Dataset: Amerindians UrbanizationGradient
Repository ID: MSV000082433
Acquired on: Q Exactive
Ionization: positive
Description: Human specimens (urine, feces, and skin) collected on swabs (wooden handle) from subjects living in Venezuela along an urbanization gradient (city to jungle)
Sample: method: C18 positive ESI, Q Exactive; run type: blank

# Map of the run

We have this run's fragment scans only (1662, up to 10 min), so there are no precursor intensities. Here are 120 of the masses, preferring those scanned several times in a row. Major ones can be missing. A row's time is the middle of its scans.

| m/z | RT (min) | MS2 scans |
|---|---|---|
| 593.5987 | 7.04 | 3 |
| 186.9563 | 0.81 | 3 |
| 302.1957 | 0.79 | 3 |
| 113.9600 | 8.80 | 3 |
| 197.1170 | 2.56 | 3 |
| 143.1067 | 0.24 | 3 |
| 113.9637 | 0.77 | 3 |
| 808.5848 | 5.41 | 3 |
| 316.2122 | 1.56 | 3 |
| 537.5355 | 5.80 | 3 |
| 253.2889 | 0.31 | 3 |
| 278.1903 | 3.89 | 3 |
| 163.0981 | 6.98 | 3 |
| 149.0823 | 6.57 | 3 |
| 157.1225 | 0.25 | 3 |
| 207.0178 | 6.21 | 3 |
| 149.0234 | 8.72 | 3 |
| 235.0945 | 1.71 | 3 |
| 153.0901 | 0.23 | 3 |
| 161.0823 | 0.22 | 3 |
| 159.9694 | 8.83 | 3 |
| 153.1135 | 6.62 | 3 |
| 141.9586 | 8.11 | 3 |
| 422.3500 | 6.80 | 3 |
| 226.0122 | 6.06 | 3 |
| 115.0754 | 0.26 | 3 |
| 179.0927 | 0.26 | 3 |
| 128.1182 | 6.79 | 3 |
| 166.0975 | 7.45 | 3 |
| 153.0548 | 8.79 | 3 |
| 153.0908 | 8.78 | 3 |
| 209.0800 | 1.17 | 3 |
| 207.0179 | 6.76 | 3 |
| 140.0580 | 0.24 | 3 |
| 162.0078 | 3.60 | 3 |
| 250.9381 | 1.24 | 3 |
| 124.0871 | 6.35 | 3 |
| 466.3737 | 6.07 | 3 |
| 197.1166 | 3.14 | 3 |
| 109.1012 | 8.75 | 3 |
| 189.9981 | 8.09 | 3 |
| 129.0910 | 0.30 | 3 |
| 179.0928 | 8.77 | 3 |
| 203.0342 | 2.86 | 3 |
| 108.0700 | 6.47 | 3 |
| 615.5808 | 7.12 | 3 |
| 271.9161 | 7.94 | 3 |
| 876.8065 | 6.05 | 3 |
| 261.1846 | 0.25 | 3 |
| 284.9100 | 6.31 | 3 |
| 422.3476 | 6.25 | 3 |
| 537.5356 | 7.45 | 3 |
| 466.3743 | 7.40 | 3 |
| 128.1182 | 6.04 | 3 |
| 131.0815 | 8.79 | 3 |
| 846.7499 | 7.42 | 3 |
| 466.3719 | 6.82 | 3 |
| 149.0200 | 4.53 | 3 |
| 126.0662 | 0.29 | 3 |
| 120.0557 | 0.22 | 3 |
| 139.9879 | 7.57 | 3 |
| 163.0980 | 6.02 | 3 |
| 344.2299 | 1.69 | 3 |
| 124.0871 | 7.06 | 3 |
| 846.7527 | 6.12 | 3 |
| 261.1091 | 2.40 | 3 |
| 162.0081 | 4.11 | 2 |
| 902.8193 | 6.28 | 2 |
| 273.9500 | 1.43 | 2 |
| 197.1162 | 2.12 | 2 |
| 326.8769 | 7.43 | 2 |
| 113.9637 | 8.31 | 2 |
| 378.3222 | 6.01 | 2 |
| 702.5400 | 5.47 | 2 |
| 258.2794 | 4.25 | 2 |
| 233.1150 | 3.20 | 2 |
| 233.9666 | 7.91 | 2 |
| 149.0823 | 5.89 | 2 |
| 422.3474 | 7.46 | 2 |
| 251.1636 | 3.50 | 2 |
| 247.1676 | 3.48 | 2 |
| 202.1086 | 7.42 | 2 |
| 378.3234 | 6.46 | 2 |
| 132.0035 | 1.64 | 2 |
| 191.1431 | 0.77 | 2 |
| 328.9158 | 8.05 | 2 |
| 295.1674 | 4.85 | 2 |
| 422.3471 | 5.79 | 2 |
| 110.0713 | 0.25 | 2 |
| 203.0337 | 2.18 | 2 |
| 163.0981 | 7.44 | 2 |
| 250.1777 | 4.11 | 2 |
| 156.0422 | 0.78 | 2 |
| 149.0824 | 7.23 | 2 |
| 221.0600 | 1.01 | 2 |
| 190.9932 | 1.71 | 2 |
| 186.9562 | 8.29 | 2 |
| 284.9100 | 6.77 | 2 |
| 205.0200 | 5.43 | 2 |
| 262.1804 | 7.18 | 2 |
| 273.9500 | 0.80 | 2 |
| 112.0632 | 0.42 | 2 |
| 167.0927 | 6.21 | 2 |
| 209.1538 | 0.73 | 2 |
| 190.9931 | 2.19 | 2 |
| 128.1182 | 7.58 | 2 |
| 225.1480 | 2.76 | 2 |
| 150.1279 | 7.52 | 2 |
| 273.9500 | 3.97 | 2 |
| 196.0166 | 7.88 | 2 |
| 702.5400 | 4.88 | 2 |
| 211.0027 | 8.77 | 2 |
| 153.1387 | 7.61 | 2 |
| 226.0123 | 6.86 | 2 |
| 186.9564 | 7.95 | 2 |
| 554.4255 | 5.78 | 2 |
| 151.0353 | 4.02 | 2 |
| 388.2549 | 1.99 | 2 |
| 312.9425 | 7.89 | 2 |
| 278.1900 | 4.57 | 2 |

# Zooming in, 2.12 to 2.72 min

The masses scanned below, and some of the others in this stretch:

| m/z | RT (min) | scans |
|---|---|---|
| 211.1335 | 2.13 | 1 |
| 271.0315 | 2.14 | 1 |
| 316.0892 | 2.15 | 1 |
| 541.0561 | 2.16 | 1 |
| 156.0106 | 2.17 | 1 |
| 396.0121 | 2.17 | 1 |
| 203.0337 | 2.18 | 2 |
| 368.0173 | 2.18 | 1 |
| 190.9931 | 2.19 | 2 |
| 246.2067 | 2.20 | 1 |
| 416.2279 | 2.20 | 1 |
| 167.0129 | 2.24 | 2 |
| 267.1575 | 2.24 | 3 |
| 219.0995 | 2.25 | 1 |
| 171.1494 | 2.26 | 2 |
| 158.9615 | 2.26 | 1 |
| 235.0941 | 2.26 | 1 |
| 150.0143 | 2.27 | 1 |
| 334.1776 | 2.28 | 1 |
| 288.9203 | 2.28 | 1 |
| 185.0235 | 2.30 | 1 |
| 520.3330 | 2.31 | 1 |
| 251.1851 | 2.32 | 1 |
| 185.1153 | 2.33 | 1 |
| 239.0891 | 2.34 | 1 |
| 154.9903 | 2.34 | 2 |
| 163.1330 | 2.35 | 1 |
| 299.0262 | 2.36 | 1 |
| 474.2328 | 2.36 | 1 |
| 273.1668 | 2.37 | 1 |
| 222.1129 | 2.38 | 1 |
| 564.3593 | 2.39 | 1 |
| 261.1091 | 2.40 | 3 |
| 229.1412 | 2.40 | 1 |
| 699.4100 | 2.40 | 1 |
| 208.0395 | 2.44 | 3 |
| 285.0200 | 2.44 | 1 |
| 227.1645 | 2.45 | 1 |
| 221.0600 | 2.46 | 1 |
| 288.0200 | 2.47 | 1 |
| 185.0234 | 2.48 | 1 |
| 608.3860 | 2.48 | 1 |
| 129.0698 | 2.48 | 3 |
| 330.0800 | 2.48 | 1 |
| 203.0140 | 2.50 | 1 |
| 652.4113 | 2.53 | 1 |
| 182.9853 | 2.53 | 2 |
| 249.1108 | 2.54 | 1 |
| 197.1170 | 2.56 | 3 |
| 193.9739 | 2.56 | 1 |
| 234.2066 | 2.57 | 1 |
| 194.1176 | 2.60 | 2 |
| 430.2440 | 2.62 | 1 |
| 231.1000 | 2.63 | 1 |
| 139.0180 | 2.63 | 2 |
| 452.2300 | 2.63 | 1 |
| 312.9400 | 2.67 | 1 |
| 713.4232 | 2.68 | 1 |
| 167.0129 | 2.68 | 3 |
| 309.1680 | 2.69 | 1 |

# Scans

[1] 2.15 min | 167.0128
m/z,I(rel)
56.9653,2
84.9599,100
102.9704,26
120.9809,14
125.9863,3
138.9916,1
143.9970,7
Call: Reads as inorganic or metal-containing ion.

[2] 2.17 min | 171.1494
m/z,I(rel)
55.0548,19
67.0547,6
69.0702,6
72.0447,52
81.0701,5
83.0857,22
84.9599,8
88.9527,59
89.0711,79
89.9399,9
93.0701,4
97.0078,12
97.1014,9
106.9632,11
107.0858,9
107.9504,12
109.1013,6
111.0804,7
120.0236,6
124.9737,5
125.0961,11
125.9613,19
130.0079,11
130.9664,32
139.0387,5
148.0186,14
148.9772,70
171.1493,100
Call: Ion formula C9H19N2O+; adduct and structure open.

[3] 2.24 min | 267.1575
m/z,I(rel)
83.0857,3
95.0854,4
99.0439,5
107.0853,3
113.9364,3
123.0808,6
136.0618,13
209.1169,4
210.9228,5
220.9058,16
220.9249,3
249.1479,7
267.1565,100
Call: Precursor loses H2O to 249.1479. By mass alone: 123.0808 C8H11O+, 107.0853 C8H11+, 95.0854 C7H11+, 83.0857 C6H11+.

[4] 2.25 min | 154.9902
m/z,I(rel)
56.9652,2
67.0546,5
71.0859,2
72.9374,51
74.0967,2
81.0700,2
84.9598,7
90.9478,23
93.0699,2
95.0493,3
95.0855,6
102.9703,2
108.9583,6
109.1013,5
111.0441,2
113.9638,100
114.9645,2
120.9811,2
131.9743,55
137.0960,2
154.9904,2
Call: Reads as inorganic or metal-containing ion.

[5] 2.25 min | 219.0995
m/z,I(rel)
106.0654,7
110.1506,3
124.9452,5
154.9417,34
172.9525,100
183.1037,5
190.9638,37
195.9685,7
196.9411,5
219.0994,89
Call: Tentative composition C11H16NaO3+. Another ion of the same compound would help confirm this. Some main peaks are unassigned, so the spectrum may be mixed.

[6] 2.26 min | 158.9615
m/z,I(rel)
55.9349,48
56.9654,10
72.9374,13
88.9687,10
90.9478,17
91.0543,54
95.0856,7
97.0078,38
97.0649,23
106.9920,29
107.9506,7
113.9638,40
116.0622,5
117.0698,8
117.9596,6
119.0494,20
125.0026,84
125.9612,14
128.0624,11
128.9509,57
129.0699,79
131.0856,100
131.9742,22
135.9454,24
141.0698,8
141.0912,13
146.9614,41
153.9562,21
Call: Reads as salt cluster ion.

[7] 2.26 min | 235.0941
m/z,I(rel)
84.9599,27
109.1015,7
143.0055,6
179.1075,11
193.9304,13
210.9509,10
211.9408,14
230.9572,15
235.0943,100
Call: Tentative composition C11H16NaO4+. Another ion of the same compound would help confirm this.

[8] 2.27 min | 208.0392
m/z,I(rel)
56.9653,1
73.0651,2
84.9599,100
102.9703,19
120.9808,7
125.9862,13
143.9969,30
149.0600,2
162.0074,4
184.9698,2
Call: Likely calcium adduct ion: CaC7H10N3O2+.

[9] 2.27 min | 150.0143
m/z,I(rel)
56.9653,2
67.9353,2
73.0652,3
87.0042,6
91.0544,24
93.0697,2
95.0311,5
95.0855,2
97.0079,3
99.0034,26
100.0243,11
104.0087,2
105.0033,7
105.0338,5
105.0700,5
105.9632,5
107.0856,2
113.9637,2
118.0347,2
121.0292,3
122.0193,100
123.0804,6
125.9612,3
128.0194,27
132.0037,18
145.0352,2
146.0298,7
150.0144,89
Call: Precursor loses H2O to 132.0037, CO to 122.0193.

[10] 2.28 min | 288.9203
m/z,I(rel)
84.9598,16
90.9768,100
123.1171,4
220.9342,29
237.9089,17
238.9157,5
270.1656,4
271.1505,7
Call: Reads as inorganic or metal-containing ion.

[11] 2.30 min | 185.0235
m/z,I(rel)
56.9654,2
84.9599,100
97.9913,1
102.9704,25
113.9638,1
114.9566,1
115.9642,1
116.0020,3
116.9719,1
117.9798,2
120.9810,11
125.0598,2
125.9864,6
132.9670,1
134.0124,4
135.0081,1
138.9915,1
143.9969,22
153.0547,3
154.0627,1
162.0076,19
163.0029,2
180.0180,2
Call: Likely calcium adduct ion: CaC5H9N2O3+.

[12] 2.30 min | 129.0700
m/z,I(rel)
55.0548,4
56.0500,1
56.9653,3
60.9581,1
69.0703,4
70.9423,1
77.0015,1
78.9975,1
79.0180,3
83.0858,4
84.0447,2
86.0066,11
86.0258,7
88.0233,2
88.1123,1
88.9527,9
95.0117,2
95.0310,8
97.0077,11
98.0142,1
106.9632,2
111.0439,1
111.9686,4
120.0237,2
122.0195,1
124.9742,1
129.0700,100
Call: Tentative composition C10H9+.

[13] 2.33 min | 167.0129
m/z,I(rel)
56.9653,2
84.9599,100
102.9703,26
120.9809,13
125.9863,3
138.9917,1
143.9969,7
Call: Reads as inorganic or metal-containing ion.

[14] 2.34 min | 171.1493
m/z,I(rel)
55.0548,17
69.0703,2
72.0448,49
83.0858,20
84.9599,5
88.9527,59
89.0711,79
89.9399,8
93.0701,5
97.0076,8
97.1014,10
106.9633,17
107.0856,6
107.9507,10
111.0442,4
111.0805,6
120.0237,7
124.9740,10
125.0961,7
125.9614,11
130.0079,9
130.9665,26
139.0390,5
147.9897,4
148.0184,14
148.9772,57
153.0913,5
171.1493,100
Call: Ion formula C9H19N2O+; adduct and structure open.

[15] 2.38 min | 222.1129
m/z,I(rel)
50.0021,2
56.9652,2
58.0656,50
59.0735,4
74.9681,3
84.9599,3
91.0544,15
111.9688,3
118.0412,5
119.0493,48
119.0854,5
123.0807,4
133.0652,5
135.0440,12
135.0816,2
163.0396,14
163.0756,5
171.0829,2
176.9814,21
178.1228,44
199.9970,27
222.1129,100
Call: Tentative composition C12H16NO3+.
Peak formulas, by exact mass: 222.1129 precursor; 178.1228 C11H16NO+ (CO2 lost); 163.0756 C10H11O2+ (C2H5NO lost); 163.0396 C9H7O3+ (C3H9N lost); 135.0440 C8H7O2+ (C4H9NO lost); 133.0652 C9H9O+ (C3H7NO2 lost); 123.0807 C8H11O+ (C4H5NO2 lost); 119.0854 C9H11+; 119.0493 C8H7O+; 91.0544 C7H7+; 58.0656 C3H8N+

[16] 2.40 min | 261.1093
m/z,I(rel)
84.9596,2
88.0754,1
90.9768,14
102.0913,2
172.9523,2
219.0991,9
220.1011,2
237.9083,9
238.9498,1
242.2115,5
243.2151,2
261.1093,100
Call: Tentative composition C13H18NaO4+. The call may need more than this one scan.

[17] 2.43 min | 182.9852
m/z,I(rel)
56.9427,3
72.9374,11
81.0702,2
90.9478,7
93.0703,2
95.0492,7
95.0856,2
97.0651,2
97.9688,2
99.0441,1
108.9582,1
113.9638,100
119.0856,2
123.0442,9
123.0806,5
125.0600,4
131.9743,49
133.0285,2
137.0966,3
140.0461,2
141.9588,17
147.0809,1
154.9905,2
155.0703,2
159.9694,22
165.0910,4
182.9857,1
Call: Reads as inorganic or metal-containing ion.

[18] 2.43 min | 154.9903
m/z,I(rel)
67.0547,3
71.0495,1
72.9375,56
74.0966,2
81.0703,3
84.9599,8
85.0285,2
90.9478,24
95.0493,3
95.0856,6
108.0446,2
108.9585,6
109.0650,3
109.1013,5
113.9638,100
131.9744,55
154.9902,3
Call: Reads as inorganic or metal-containing ion.

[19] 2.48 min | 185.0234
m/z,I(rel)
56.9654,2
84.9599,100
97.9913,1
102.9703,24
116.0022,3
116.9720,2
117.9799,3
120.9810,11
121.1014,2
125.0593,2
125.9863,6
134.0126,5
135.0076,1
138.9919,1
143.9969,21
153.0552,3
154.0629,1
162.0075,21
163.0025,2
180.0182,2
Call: Likely calcium adduct ion: CaC5H9N2O3+.

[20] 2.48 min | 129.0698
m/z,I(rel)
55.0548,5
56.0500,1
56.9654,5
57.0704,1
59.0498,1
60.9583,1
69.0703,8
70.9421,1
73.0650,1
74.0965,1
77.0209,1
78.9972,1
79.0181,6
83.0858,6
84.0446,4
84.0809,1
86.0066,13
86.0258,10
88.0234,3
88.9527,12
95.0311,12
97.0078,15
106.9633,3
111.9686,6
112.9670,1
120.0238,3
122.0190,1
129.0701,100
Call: Tentative composition C10H9+.

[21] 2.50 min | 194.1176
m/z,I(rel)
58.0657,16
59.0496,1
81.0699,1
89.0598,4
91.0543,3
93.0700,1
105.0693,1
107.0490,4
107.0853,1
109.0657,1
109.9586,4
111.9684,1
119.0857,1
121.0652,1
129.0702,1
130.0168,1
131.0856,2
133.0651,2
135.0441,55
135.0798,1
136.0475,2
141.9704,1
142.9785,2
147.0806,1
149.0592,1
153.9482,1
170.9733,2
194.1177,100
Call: [M]+ of C11H16NO2; best candidate, uncertain: (4-carboxyphenyl)methyl-trimethylazanium, C[N+](C)(C)Cc1ccc(C(=O)O)cc1.
Candidates for C11H16NO2 [M]+, with the chance of each: (4-carboxyphenyl)methyl-trimethylazanium, C[N+](C)(C)Cc1ccc(C(=O)O)cc1 (0.55); (3-carboxyphenyl)methyl-trimethylazanium, C[N+](C)(C)Cc1cccc(C(=O)O)c1 (0.06); something else (0.39)
Peak formulas, by exact mass: 194.1177 precursor; 135.0441 C8H7O2+ (C3H9N lost); 107.0490 C7H7O+ (C4H9NO lost); 91.0543 C7H7+; 58.0657 C3H8N+

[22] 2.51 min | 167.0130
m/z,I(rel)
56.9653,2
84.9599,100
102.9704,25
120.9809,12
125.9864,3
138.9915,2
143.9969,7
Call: Reads as inorganic or metal-containing ion.

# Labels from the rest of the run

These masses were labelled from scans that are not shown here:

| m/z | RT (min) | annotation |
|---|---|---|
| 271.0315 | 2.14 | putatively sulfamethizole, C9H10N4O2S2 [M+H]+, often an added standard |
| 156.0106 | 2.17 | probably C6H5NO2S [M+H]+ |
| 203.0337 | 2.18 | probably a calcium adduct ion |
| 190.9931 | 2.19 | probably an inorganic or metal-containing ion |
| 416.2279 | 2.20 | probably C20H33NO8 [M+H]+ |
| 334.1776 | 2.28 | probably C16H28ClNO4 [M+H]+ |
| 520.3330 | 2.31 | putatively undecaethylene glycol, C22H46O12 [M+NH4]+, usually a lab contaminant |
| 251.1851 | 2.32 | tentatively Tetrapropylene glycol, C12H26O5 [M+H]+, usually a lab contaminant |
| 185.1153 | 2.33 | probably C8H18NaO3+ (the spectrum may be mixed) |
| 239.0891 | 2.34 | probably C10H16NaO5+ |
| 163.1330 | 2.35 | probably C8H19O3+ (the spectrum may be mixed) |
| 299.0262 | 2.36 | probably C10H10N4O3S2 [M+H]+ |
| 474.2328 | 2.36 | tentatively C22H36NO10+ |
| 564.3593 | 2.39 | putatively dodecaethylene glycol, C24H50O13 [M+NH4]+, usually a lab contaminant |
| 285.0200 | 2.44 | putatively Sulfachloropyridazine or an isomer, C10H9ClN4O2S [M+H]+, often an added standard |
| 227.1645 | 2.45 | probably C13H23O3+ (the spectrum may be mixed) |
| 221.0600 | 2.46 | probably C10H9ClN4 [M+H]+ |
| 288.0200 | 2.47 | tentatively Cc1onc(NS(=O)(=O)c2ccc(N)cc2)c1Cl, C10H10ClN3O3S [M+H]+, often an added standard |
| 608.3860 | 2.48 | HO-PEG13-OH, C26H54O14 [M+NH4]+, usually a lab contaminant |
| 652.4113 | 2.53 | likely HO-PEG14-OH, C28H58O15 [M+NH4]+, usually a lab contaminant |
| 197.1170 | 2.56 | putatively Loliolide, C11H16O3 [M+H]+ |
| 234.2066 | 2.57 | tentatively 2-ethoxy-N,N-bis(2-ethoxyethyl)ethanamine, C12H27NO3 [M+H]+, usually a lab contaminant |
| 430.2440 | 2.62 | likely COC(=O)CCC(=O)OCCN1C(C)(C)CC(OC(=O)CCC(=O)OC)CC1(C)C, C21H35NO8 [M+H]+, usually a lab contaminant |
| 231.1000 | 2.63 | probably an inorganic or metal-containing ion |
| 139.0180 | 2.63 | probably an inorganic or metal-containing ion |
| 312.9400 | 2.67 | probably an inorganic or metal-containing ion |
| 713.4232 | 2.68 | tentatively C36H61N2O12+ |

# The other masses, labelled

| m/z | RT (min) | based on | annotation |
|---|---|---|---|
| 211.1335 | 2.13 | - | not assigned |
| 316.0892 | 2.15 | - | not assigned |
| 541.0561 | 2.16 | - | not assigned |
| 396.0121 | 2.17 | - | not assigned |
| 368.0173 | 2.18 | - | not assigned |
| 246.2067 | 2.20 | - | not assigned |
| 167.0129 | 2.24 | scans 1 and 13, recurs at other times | probably an inorganic or metal-containing ion (perhaps background, or a peak's tail) |
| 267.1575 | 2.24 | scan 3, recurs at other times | not assigned (perhaps background, or a peak's tail) |
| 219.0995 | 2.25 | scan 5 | tentatively C11H16NaO3+ (the spectrum may be mixed) |
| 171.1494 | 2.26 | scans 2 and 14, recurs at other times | probably C9H19N2O+ (perhaps background, or a peak's tail) |
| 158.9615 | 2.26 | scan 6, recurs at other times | probably a salt cluster ion (perhaps background, or a peak's tail) |
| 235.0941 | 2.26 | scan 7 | tentatively C11H16NaO4+ |
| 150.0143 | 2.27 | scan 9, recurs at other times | not assigned (perhaps background, or a peak's tail) |
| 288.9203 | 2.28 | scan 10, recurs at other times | probably an inorganic or metal-containing ion (perhaps background, or a peak's tail) |
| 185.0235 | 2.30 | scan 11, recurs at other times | probably a calcium adduct ion (perhaps background, or a peak's tail) |
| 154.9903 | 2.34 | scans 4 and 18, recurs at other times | probably an inorganic or metal-containing ion (perhaps background, or a peak's tail) |
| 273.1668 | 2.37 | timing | probably [M+Na]+ of the molecule that gives 251.1851 (tentatively Tetrapropylene glycol), usually a lab contaminant |
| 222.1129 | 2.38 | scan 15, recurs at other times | tentatively C12H16NO3+ (perhaps background, or a peak's tail) |
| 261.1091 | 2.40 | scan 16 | tentatively C13H18NaO4+ |
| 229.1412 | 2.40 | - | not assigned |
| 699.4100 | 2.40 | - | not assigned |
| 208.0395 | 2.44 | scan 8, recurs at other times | probably a calcium adduct ion (perhaps background, or a peak's tail) |
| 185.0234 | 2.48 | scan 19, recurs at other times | probably a calcium adduct ion (perhaps background, or a peak's tail) |
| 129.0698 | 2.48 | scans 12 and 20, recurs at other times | tentatively C10H9+ (perhaps background, or a peak's tail) |
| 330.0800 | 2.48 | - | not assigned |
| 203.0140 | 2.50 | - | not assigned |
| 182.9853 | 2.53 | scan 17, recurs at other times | probably an inorganic or metal-containing ion (perhaps background, or a peak's tail) |
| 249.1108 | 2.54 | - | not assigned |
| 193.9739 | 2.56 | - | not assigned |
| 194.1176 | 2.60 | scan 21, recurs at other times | tentatively (4-carboxyphenyl)methyl-trimethylazanium, C11H16NO2 [M]+, usually a lab contaminant (perhaps background, or a peak's tail) |
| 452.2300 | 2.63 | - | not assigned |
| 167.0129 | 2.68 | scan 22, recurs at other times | probably an inorganic or metal-containing ion (perhaps background, or a peak's tail) |
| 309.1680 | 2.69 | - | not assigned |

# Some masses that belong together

- At 2.32 min, 2 masses probably come from one molecule, tentatively Tetrapropylene glycol (C12H26O5), usually a lab contaminant: 251.1851 [M+H]+ and 273.1668 [M+Na]+.